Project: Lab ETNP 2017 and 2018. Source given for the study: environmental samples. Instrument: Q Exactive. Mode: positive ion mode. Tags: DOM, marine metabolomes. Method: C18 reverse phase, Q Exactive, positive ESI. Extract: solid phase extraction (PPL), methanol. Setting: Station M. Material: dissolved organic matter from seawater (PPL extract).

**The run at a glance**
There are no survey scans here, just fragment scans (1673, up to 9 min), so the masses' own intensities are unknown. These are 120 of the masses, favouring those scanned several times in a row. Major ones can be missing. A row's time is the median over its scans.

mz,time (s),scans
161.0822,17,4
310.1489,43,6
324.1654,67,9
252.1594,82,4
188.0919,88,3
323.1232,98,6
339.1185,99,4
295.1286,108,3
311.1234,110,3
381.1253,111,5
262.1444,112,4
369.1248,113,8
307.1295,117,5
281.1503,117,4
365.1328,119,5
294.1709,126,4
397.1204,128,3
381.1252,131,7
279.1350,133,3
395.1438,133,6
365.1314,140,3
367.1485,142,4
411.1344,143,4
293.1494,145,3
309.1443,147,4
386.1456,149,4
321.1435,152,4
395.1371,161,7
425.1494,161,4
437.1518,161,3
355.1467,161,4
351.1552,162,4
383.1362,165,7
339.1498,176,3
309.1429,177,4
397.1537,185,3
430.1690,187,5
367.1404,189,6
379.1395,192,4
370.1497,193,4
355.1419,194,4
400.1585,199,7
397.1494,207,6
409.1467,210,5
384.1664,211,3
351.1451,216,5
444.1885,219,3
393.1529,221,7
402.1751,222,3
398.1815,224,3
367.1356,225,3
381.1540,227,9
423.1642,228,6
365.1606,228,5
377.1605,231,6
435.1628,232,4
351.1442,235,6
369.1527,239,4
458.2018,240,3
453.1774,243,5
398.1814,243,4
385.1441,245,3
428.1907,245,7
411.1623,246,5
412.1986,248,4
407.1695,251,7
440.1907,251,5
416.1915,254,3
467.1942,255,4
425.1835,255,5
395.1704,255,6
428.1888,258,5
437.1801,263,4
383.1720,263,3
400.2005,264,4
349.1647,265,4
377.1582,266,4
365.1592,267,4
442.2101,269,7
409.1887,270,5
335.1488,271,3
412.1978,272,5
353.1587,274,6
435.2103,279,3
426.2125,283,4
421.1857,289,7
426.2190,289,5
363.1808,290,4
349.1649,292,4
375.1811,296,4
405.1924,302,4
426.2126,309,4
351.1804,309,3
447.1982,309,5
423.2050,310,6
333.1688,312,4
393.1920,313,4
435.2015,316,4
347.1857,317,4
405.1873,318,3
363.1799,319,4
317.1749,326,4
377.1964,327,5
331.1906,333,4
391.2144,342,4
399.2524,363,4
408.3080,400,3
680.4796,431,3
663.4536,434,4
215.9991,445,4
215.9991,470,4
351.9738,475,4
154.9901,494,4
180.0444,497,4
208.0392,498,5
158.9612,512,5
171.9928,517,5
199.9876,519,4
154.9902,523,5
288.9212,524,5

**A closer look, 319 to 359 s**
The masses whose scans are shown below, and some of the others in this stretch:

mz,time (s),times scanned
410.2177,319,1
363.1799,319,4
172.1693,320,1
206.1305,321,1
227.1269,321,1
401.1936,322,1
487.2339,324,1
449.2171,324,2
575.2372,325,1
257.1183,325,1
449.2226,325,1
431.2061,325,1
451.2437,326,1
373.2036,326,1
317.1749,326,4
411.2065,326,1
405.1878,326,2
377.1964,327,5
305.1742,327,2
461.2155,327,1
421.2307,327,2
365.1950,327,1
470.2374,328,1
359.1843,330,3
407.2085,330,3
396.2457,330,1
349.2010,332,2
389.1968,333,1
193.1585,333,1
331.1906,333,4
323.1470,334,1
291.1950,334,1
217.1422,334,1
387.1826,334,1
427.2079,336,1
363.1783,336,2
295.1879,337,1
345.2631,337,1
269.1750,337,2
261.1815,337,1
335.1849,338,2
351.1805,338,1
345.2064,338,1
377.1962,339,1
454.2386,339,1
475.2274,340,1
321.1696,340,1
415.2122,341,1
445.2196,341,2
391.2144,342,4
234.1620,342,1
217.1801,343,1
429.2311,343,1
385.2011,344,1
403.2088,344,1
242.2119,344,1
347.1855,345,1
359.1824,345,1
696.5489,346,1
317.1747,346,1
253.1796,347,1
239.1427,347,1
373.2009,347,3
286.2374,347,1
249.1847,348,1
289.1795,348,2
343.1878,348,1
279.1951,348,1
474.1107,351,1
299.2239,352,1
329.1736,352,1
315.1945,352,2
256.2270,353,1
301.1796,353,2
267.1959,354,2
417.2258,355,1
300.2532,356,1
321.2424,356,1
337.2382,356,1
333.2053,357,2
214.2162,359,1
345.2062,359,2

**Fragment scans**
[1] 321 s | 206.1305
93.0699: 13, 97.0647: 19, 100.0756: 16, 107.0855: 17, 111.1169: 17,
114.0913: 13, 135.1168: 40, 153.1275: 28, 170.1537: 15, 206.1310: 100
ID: Ion formula probably C10H21ClNO+.
Peak assignments:
- 93.0699 = C7H9+
- 97.0647 = C6H9O+
- 100.0756 = C5H10NO+
- 107.0855 = C8H11+
- 111.1169 = C8H15+ (C2H6ClNO lost)
- 114.0913 = C6H12NO+ (C4H9Cl lost)
- 170.1537 = C10H20NO+ (HCl lost)
- 206.1310 = C10H21ClNO+ (precursor)

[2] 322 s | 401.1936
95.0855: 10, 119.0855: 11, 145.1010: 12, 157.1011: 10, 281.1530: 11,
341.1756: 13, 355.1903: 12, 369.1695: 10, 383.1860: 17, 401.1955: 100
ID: Ion formula probably C21H30NaO6+.
Peak assignments:
- 95.0855 = C7H11+
- 119.0855 = C9H11+
- 145.1010 = C11H13+
- 157.1011 = C12H13+
- 281.1530 = C19H21O2+
- 341.1756 = C21H25O4+
- 401.1955 = C21H30NaO6+ (precursor)

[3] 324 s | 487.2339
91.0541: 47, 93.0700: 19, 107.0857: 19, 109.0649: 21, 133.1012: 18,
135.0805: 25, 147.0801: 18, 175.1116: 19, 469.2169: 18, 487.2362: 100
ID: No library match. Formula candidates: C27H35O8+, score 0.22. Small ions: 135.0805 C9H11O+, 133.1012 C10H13+, 109.0649 C7H9O+, 107.0857 C8H11+, 93.0700 C7H9+, 91.0541 C7H7+. Commonly read as 91.0541 (benzyl or tropylium), though other structures fit.

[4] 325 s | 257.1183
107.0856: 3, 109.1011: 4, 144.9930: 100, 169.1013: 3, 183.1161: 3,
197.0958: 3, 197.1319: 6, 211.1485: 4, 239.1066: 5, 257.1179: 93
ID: Ion formula probably C11H22NaO3S+.
Peak assignments:
- 144.9930 = C3H6NaO3S+
- 257.1179 = C11H22NaO3S+ (precursor)

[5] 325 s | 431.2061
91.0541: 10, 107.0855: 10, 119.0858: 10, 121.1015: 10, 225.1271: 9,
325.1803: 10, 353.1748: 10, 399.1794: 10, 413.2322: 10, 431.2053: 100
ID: The ion is C24H31O7+.
Structure candidates for C24H30O7 [M+H]+, most likely first:
- COC(=O)C1CC23OC2C(=O)CCC3(C)C23OC2CC2(C)C(CCC24CCC(=O)O4)C13 30%
- COC(=O)C1C(O)C2=CC(=O)CCC2(C)C23OC2CC2(C)C(CCC24CCC(=O)O4)C13 8%
- COC(=O)C1CC2=COC(=O)CCC2(C)C23OC2CC2(C)C(CCC24CCC(=O)O4)C13 7%
- CC1OC2OC(=O)C3(C)CC4=C(CO)C5=C(CCC4(C)C(C1=O)C23)C(C)(C)OC(=O)C5 4%
- other 51%
Peak assignments:
- 91.0541 = C7H7+
- 107.0855 = C8H11+
- 119.0858 = C9H11+
- 121.1015 = C9H13+
- 225.1271 = C16H17O+
- 325.1803 = C21H25O3+
- 353.1748 = C22H25O4+ (C2H6O3 lost)
- 399.1794 = C23H27O6+ (CH4O lost)
- 431.2053 = C24H31O7+ (precursor)

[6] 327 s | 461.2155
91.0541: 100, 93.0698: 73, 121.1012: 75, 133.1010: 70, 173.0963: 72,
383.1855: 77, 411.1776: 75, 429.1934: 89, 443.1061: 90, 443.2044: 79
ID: Ion formula probably C23H34NaO8+. A better scan would help confirm this.
Structure candidates for C23H34O8 [M+Na]+, most likely first:
- ouabagenin, CC12CC(O)C3C(CCC4(O)CC(O)CC(O)C34CO)C1(O)CCC2C1=CC(=O)OC1 11%
- other 89%
Peak assignments:
- 91.0541 = C7H7+
- 93.0698 = C7H9+
- 121.1012 = C9H13+
- 133.1010 = C10H13+
- 173.0963 = C12H13O+
- 383.1855 = C23H27O5+
- 443.2044 = C23H32NaO7+ (H2O lost)

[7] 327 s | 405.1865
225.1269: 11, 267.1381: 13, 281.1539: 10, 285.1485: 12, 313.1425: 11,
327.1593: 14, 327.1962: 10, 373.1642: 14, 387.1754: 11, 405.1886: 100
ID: Ion formula probably C20H30NaO7+. A better scan would help confirm this.
Peak assignments:
- 267.1381 = C18H19O2+
- 281.1539 = C19H21O2+
- 285.1485 = C18H21O3+
- 313.1425 = C19H21O4+
- 327.1593 = C20H23O4+
- 405.1886 = C20H30NaO7+ (precursor)

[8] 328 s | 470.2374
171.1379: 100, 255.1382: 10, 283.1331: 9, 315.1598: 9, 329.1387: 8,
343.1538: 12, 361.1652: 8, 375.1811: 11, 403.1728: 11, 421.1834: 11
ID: Ion formula probably C23H36NO9+. This ion alone may not settle the call.
Peak assignments:
- 171.1379 = C10H19O2+
- 255.1382 = C17H19O2+
- 343.1538 = C20H23O5+
- 361.1652 = C20H25O6+
- 375.1811 = C21H27O6+

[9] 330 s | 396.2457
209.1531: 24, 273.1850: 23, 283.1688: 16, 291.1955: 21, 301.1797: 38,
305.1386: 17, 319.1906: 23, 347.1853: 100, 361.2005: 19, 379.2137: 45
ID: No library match. Formula: undetermined.

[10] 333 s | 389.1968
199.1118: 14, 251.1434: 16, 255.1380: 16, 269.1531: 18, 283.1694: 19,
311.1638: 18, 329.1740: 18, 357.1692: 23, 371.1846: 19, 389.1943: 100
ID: Ion formula probably C22H29O6+.
Peak assignments:
- 199.1118 = C14H15O+
- 251.1434 = C18H19O+
- 255.1380 = C17H19O2+
- 269.1531 = C18H21O2+
- 283.1694 = C19H23O2+
- 311.1638 = C20H23O3+ (C2H6O3 lost)
- 329.1740 = C20H25O4+ (C2H4O2 lost)
- 357.1692 = C21H25O5+ (CH4O lost)
- 371.1846 = C22H27O5+ (H2O lost)
- 389.1943 = C22H29O6+ (precursor)

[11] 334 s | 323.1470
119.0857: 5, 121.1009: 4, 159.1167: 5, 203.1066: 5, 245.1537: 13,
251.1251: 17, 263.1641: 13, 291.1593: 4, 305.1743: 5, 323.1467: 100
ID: Ion C15H24NaO6+, likely [M+Na]+ of C15H24O6; structure open. A better scan would help confirm this.
Peak assignments:
- 119.0857 = C9H11+
- 121.1009 = C9H13+
- 159.1167 = C12H15+
- 203.1066 = C13H15O2+
- 251.1251 = C12H20NaO4+ (C3H4O2 lost)
- 323.1467 = C15H24NaO6+ (precursor)

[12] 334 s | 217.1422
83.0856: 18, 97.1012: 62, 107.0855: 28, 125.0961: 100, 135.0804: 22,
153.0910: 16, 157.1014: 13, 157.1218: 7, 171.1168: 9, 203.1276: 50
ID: [M+H]+ of C11H20O4; best candidate, uncertain: Dimethyl azelate, COC(=O)CCCCCCCC(=O)OC. Class: Fatty Acyls.
Structure candidates for C11H20O4 [M+H]+, most likely first:
- Dimethyl azelate, COC(=O)CCCCCCCC(=O)OC 70%
- 10-Methoxy-10-oxodecanoic acid, COC(=O)CCCCCCCCC(=O)O 4%
- other 26%
Peak assignments:
- 83.0856 = C6H11+
- 97.1012 = C7H13+
- 107.0855 = C8H11+
- 125.0961 = C8H13O+ (C3H8O3 lost)
- 135.0804 = C9H11O+
- 153.0910 = C9H13O2+
- 157.1218 = C9H17O2+ (C2H4O2 lost)
- 203.1276 = C10H19O4+ (CH2 lost)

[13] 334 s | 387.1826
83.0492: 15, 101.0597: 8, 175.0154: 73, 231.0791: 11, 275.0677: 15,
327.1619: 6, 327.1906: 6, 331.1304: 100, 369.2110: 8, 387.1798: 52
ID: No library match. Formula: undetermined. Small ions: 101.0597 C5H9O2+, 83.0492 C5H7O+.

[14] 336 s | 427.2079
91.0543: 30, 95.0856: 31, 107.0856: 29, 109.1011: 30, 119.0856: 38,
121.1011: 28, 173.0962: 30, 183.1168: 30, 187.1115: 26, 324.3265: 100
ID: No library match. Formula: undetermined. Small ions: 121.1011 C9H13+, 119.0856 C9H11+, 109.1011 C8H13+, 107.0856 C8H11+, 95.0856 C7H11+, 91.0543 C7H7+. Commonly read as 91.0543 (benzyl or tropylium), though other structures fit.

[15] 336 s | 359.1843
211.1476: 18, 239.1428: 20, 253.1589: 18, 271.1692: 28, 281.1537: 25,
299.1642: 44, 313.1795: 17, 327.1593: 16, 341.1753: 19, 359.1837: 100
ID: The ion is C21H27O5+.
Peak assignments:
- 211.1476 = C16H19+
- 239.1428 = C17H19O+
- 253.1589 = C18H21O+
- 271.1692 = C18H23O2+ (C3H4O3 lost)
- 281.1537 = C19H21O2+ (C2H6O3 lost)
- 299.1642 = C19H23O3+ (C2H4O2 lost)
- 313.1795 = C20H25O3+ (CH2O2 lost)
- 327.1593 = C20H23O4+ (CH4O lost)
- 341.1753 = C21H25O4+ (H2O lost)
- 359.1837 = C21H27O5+ (precursor)

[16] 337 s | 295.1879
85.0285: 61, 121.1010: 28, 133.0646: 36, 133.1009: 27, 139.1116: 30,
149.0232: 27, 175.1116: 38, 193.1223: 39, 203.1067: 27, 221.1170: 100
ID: Ion formula probably C15H28NaO4+. This ion alone may not settle the call.
Peak assignments:
- 85.0285 = C4H5O2+
- 121.1010 = C9H13+
- 133.0646 = C9H9O+
- 133.1009 = C10H13+
- 139.1116 = C9H15O+
- 175.1116 = C12H15O+
- 193.1223 = C12H17O2+

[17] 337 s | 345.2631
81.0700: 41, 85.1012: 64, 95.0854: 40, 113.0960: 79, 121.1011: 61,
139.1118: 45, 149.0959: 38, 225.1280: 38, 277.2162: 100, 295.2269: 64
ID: Ion C19H37O5+, likely [M+H]+ of C19H36O5; structure open.
Peak assignments:
- 81.0700 = C6H9+
- 85.1012 = C6H13+
- 95.0854 = C7H11+
- 113.0960 = C7H13O+
- 121.1011 = C9H13+
- 139.1118 = C9H15O+
- 149.0959 = C10H13O+
- 277.2162 = C18H29O2+
- 295.2269 = C18H31O3+

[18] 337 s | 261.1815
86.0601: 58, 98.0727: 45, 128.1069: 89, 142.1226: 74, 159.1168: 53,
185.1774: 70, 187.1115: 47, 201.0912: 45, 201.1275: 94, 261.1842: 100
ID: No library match. Formula: undetermined. Small ions: 142.1226 C8H16NO+, 128.1069 C7H14NO+, 86.0601 C4H8NO+.

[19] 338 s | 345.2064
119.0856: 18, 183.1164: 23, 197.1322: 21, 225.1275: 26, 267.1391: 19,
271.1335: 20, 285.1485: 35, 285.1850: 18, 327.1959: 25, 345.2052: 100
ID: The ion is C21H29O4+.
Peak assignments:
- 119.0856 = C9H11+
- 183.1164 = C14H15+
- 197.1322 = C15H17+
- 225.1275 = C16H17O+
- 271.1335 = C17H19O3+ (C4H10O lost)
- 285.1485 = C18H21O3+ (C3H8O lost)
- 285.1850 = C19H25O2+ (C2H4O2 lost)
- 327.1959 = C21H27O3+ (H2O lost)
- 345.2052 = C21H29O4+ (precursor)

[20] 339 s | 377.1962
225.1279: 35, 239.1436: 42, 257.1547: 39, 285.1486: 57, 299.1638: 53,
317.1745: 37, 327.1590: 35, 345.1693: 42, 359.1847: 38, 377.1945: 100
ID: Ion C21H29O6+, likely [M+H]+ of C21H28O6; structure open.
Peak assignments:
- 225.1279 = C16H17O+
- 239.1436 = C17H19O+
- 285.1486 = C18H21O3+ (C3H8O3 lost)
- 299.1638 = C19H23O3+ (C2H6O3 lost)
- 317.1745 = C19H25O4+ (C2H4O2 lost)
- 327.1590 = C20H23O4+
- 345.1693 = C20H25O5+ (CH4O lost)
- 359.1847 = C21H27O5+ (H2O lost)
- 377.1945 = C21H29O6+ (precursor)

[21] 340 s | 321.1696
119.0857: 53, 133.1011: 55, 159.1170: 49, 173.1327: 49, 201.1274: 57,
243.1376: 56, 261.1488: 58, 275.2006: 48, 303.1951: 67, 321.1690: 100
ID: Ion C18H25O5+, likely [M+H]+ of C18H24O5; structure open.
Peak assignments:
- 119.0857 = C9H11+
- 133.1011 = C10H13+
- 159.1170 = C12H15+
- 173.1327 = C13H17+
- 201.1274 = C14H17O+
- 243.1376 = C16H19O2+ (C2H6O3 lost)
- 261.1488 = C16H21O3+ (C2H4O2 lost)
- 321.1690 = C18H25O5+ (precursor)

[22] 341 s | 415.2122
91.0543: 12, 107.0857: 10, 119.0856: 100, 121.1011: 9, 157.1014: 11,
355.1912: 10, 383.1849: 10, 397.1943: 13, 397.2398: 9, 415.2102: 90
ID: [M+H]+ of C24H30O6; probably Eplerenone, COC(=O)C1CC2=CC(=O)CCC2(C)C23OC2CC2(C)C(CCC24CCC(=O)O4)C13 or a near isomer. A better scan would help confirm this.
Structure candidates for C24H30O6 [M+H]+, most likely first:
- Eplerenone, COC(=O)C1CC2=CC(=O)CCC2(C)C23OC2CC2(C)C(CCC24CCC(=O)O4)C13 40%
- COC(=O)C1CC2=CC(=O)CCC2(C)C2C3OC3C3(C)C(CCC34CCC(=O)O4)C12 19%
- COC(=O)C1C=C2CC(=O)CCC2(C)C2C(=O)CC3(C)C(CCC34CCC(=O)O4)C12 6%
- COC(=O)C1CC2=CC(=O)CCC2(C)C23OC2CC2(C)C(CCC24CC(=O)CO4)C13 5%
- other 30%
Peak assignments:
- 91.0543 = C7H7+
- 107.0857 = C8H11+
- 119.0856 = C9H11+
- 121.1011 = C9H13+
- 157.1014 = C12H13+
- 355.1912 = C22H27O4+ (C2H4O2 lost)
- 383.1849 = C23H27O5+ (CH4O lost)
- 415.2102 = C24H31O6+ (precursor)

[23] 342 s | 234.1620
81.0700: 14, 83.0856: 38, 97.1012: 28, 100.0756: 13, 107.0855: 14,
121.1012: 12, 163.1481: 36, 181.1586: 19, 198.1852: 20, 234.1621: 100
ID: [M+H]+ of C12H24ClNO; a weak lead is 12-chlorododecanamide, NC(=O)CCCCCCCCCCCCl or something close to it.
Peak assignments:
- 81.0700 = C6H9+
- 83.0856 = C6H11+
- 97.1012 = C7H13+
- 100.0756 = C5H10NO+
- 107.0855 = C8H11+
- 121.1012 = C9H13+
- 198.1852 = C12H24NO+ (HCl lost)
- 234.1621 = C12H25ClNO+ (precursor)

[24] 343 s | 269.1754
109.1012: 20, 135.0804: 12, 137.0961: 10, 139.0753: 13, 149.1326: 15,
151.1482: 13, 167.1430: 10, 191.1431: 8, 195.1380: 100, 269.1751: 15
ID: Ion C15H25O4+, likely [M+H]+ of C15H24O4; structure open.
Peak assignments:
- 109.1012 = C8H13+
- 135.0804 = C9H11O+
- 137.0961 = C9H13O+
- 139.0753 = C8H11O2+
- 149.1326 = C11H17+
- 151.1482 = C11H19+
- 167.1430 = C11H19O+
- 191.1431 = C13H19O+ (C2H6O3 lost)
- 195.1380 = C12H19O2+ (C3H6O2 lost)
- 269.1751 = C15H25O4+ (precursor)

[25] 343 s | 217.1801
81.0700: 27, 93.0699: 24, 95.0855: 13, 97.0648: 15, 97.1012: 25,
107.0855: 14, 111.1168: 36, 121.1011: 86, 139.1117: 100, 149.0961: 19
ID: Ion C12H25O3+, likely [M+H]+ of C12H24O3; structure open.
Peak assignments:
- 81.0700 = C6H9+
- 93.0699 = C7H9+
- 95.0855 = C7H11+
- 97.0648 = C6H9O+
- 97.1012 = C7H13+
- 107.0855 = C8H11+
- 111.1168 = C8H15+
- 121.1011 = C9H13+
- 139.1117 = C9H15O+

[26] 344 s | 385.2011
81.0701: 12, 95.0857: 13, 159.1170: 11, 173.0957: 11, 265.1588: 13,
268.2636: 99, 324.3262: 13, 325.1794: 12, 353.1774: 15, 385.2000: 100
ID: Ion formula probably C23H29O5+.

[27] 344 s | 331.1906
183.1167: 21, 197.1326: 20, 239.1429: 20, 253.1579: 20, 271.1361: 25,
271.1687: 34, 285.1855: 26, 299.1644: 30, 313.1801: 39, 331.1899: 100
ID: The ion is C20H27O4+.
Peak assignments:
- 183.1167 = C14H15+
- 197.1326 = C15H17+
- 239.1429 = C17H19O+ (C3H8O3 lost)
- 253.1579 = C18H21O+ (C2H6O3 lost)
- 271.1687 = C18H23O2+ (C2H4O2 lost)
- 285.1855 = C19H25O2+ (CH2O2 lost)
- 299.1644 = C19H23O3+ (CH4O lost)
- 313.1801 = C20H25O3+ (H2O lost)
- 331.1899 = C20H27O4+ (precursor)

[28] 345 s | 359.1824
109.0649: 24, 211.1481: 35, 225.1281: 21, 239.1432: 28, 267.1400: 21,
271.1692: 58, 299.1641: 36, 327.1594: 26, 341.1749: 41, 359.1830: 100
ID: Ion formula probably C19H28NaO5+.
Peak assignments:
- 109.0649 = C7H9O+
- 211.1481 = C16H19+
- 225.1281 = C16H17O+
- 239.1432 = C17H19O+
- 271.1692 = C18H23O2+
- 299.1641 = C19H23O3+
- 359.1830 = C19H28NaO5+ (precursor)

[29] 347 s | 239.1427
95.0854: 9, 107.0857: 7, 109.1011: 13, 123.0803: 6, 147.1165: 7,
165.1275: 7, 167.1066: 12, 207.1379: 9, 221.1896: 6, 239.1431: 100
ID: Ion formula probably C17H19O+.
Peak assignments:
- 95.0854 = C7H11+
- 107.0857 = C8H11+
- 109.1011 = C8H13+
- 123.0803 = C8H11O+
- 147.1165 = C11H15+ (C6H4O lost)
- 239.1431 = C17H19O+ (precursor)

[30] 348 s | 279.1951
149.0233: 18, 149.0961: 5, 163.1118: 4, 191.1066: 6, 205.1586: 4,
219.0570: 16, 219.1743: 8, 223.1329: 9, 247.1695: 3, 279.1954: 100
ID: Ion C17H27O3+, likely [M+H]+ of C17H26O3; structure open.
Peak assignments:
- 149.0961 = C10H13O+
- 163.1118 = C11H15O+
- 191.1066 = C12H15O2+ (C5H12O lost)
- 205.1586 = C14H21O+ (C3H6O2 lost)
- 219.1743 = C15H23O+ (C2H4O2 lost)
- 223.1329 = C13H19O3+ (C4H8 lost)
- 247.1695 = C16H23O2+ (CH4O lost)
- 279.1954 = C17H27O3+ (precursor)

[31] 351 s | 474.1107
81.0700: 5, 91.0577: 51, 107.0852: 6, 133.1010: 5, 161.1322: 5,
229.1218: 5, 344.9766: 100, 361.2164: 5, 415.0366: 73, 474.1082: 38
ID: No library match. Formula: undetermined. Neutral losses: C3H9N to 415.0366. Small ions: 133.1010 C10H13+, 107.0852 C8H11+.

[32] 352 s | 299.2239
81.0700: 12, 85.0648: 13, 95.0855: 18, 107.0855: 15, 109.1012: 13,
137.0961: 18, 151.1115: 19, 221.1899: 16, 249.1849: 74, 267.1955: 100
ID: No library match. Formula: undetermined. Small ions: 109.1012 C8H13+, 107.0855 C8H11+, 95.0855 C7H11+, 85.0648 C5H9O+, 81.0700 C6H9+.

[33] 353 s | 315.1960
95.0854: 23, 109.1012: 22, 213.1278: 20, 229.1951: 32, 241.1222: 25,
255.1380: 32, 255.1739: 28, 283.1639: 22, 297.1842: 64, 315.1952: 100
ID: The ion is C20H27O3+.
Peak assignments:
- 95.0854 = C7H11+
- 109.1012 = C8H13+
- 213.1278 = C15H17O+
- 229.1951 = C17H25+ (C3H2O3 lost)
- 241.1222 = C16H17O2+ (C4H10O lost)
- 255.1380 = C17H19O2+ (C3H8O lost)
- 255.1739 = C18H23O+ (C2H4O2 lost)
- 297.1842 = C20H25O2+ (H2O lost)
- 315.1952 = C20H27O3+ (precursor)

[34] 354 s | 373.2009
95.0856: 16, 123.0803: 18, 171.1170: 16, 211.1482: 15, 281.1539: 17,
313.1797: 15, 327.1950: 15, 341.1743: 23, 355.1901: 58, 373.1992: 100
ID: The ion is C22H29O5+.
Peak assignments:
- 95.0856 = C7H11+
- 123.0803 = C8H11O+
- 171.1170 = C13H15+
- 211.1482 = C16H19+
- 281.1539 = C19H21O2+ (C3H8O3 lost)
- 313.1797 = C20H25O3+ (C2H4O2 lost)
- 327.1950 = C21H27O3+ (CH2O2 lost)
- 341.1743 = C21H25O4+ (CH4O lost)
- 355.1901 = C22H27O4+ (H2O lost)
- 373.1992 = C22H29O5+ (precursor)

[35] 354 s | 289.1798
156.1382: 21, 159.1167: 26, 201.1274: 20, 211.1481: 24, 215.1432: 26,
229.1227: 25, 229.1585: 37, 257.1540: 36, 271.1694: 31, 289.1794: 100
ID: The ion is C18H25O3+.
Peak assignments:
- 159.1167 = C12H15+
- 201.1274 = C14H17O+ (C4H8O2 lost)
- 211.1481 = C16H19+ (C2H6O3 lost)
- 215.1432 = C15H19O+ (C3H6O2 lost)
- 229.1227 = C15H17O2+ (C3H8O lost)
- 229.1585 = C16H21O+ (C2H4O2 lost)
- 257.1540 = C17H21O2+ (CH4O lost)
- 271.1694 = C18H23O2+ (H2O lost)
- 289.1794 = C18H25O3+ (precursor)

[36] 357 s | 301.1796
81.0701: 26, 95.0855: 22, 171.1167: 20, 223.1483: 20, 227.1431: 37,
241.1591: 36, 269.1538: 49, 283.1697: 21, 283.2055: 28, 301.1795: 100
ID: The ion is C19H25O3+.
Peak assignments:
- 81.0701 = C6H9+
- 95.0855 = C7H11+
- 171.1167 = C13H15+
- 223.1483 = C17H19+ (C2H6O3 lost)
- 227.1431 = C16H19O+ (C3H6O2 lost)
- 241.1591 = C17H21O+ (C2H4O2 lost)
- 269.1538 = C18H21O2+ (CH4O lost)
- 283.1697 = C19H23O2+ (H2O lost)
- 301.1795 = C19H25O3+ (precursor)

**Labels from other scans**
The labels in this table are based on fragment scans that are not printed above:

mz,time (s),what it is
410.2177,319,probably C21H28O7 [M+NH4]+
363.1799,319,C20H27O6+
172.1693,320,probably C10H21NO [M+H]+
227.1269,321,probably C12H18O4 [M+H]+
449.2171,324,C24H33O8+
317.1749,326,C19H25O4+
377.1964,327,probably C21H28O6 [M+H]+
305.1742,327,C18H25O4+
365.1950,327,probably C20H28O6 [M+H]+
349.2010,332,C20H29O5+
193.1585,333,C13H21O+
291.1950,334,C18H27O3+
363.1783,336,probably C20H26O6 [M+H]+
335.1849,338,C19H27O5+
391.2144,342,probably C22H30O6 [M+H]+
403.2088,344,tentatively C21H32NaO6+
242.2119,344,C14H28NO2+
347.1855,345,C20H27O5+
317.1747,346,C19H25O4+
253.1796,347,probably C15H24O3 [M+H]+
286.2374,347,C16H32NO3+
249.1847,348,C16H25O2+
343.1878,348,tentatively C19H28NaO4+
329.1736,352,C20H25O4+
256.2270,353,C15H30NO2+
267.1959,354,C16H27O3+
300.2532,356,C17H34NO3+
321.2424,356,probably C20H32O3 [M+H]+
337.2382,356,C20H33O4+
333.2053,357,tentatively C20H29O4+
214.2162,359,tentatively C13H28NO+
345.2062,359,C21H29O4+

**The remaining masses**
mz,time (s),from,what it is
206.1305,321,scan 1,tentatively C10H21ClNO+
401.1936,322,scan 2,tentatively C21H30NaO6+
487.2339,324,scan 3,unlabelled
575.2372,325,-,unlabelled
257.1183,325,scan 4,tentatively C11H22NaO3S+
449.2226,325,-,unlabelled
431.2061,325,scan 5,C24H31O7+
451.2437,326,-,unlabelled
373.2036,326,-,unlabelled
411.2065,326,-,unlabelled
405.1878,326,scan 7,tentatively C20H30NaO7+
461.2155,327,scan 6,tentatively C23H34NaO8+
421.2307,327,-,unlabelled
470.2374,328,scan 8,tentatively C23H36NO9+
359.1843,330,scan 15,C21H27O5+
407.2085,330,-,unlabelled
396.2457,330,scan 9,unlabelled
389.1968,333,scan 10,tentatively C22H29O6+
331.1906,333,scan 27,C20H27O4+
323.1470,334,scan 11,probably C15H24O6 [M+Na]+
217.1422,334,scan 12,"tentatively Dimethyl azelate, C11H20O4 [M+H]+"
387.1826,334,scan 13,unlabelled
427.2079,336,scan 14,unlabelled
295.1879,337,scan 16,tentatively C15H28NaO4+
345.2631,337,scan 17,probably C19H36O5 [M+H]+
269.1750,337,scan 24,probably C15H24O4 [M+H]+
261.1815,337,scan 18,unlabelled
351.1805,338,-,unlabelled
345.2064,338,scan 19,C21H29O4+
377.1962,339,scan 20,probably C21H28O6 [M+H]+
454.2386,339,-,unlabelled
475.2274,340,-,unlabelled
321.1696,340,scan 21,probably C18H24O5 [M+H]+
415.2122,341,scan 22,"likely Eplerenone or an isomer, C24H30O6 [M+H]+"
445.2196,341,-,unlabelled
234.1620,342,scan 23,"tentatively 12-chlorododecanamide or an isomer, C12H24ClNO [M+H]+"
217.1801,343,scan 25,probably C12H24O3 [M+H]+
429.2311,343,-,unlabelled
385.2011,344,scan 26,tentatively C23H29O5+
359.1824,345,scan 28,tentatively C19H28NaO5+
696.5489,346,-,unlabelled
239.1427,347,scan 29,tentatively C17H19O+
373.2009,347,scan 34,C22H29O5+
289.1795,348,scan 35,C18H25O3+
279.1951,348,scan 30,probably C17H26O3 [M+H]+
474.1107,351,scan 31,unlabelled
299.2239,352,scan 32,unlabelled
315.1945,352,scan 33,C20H27O3+
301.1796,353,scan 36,C19H25O3+
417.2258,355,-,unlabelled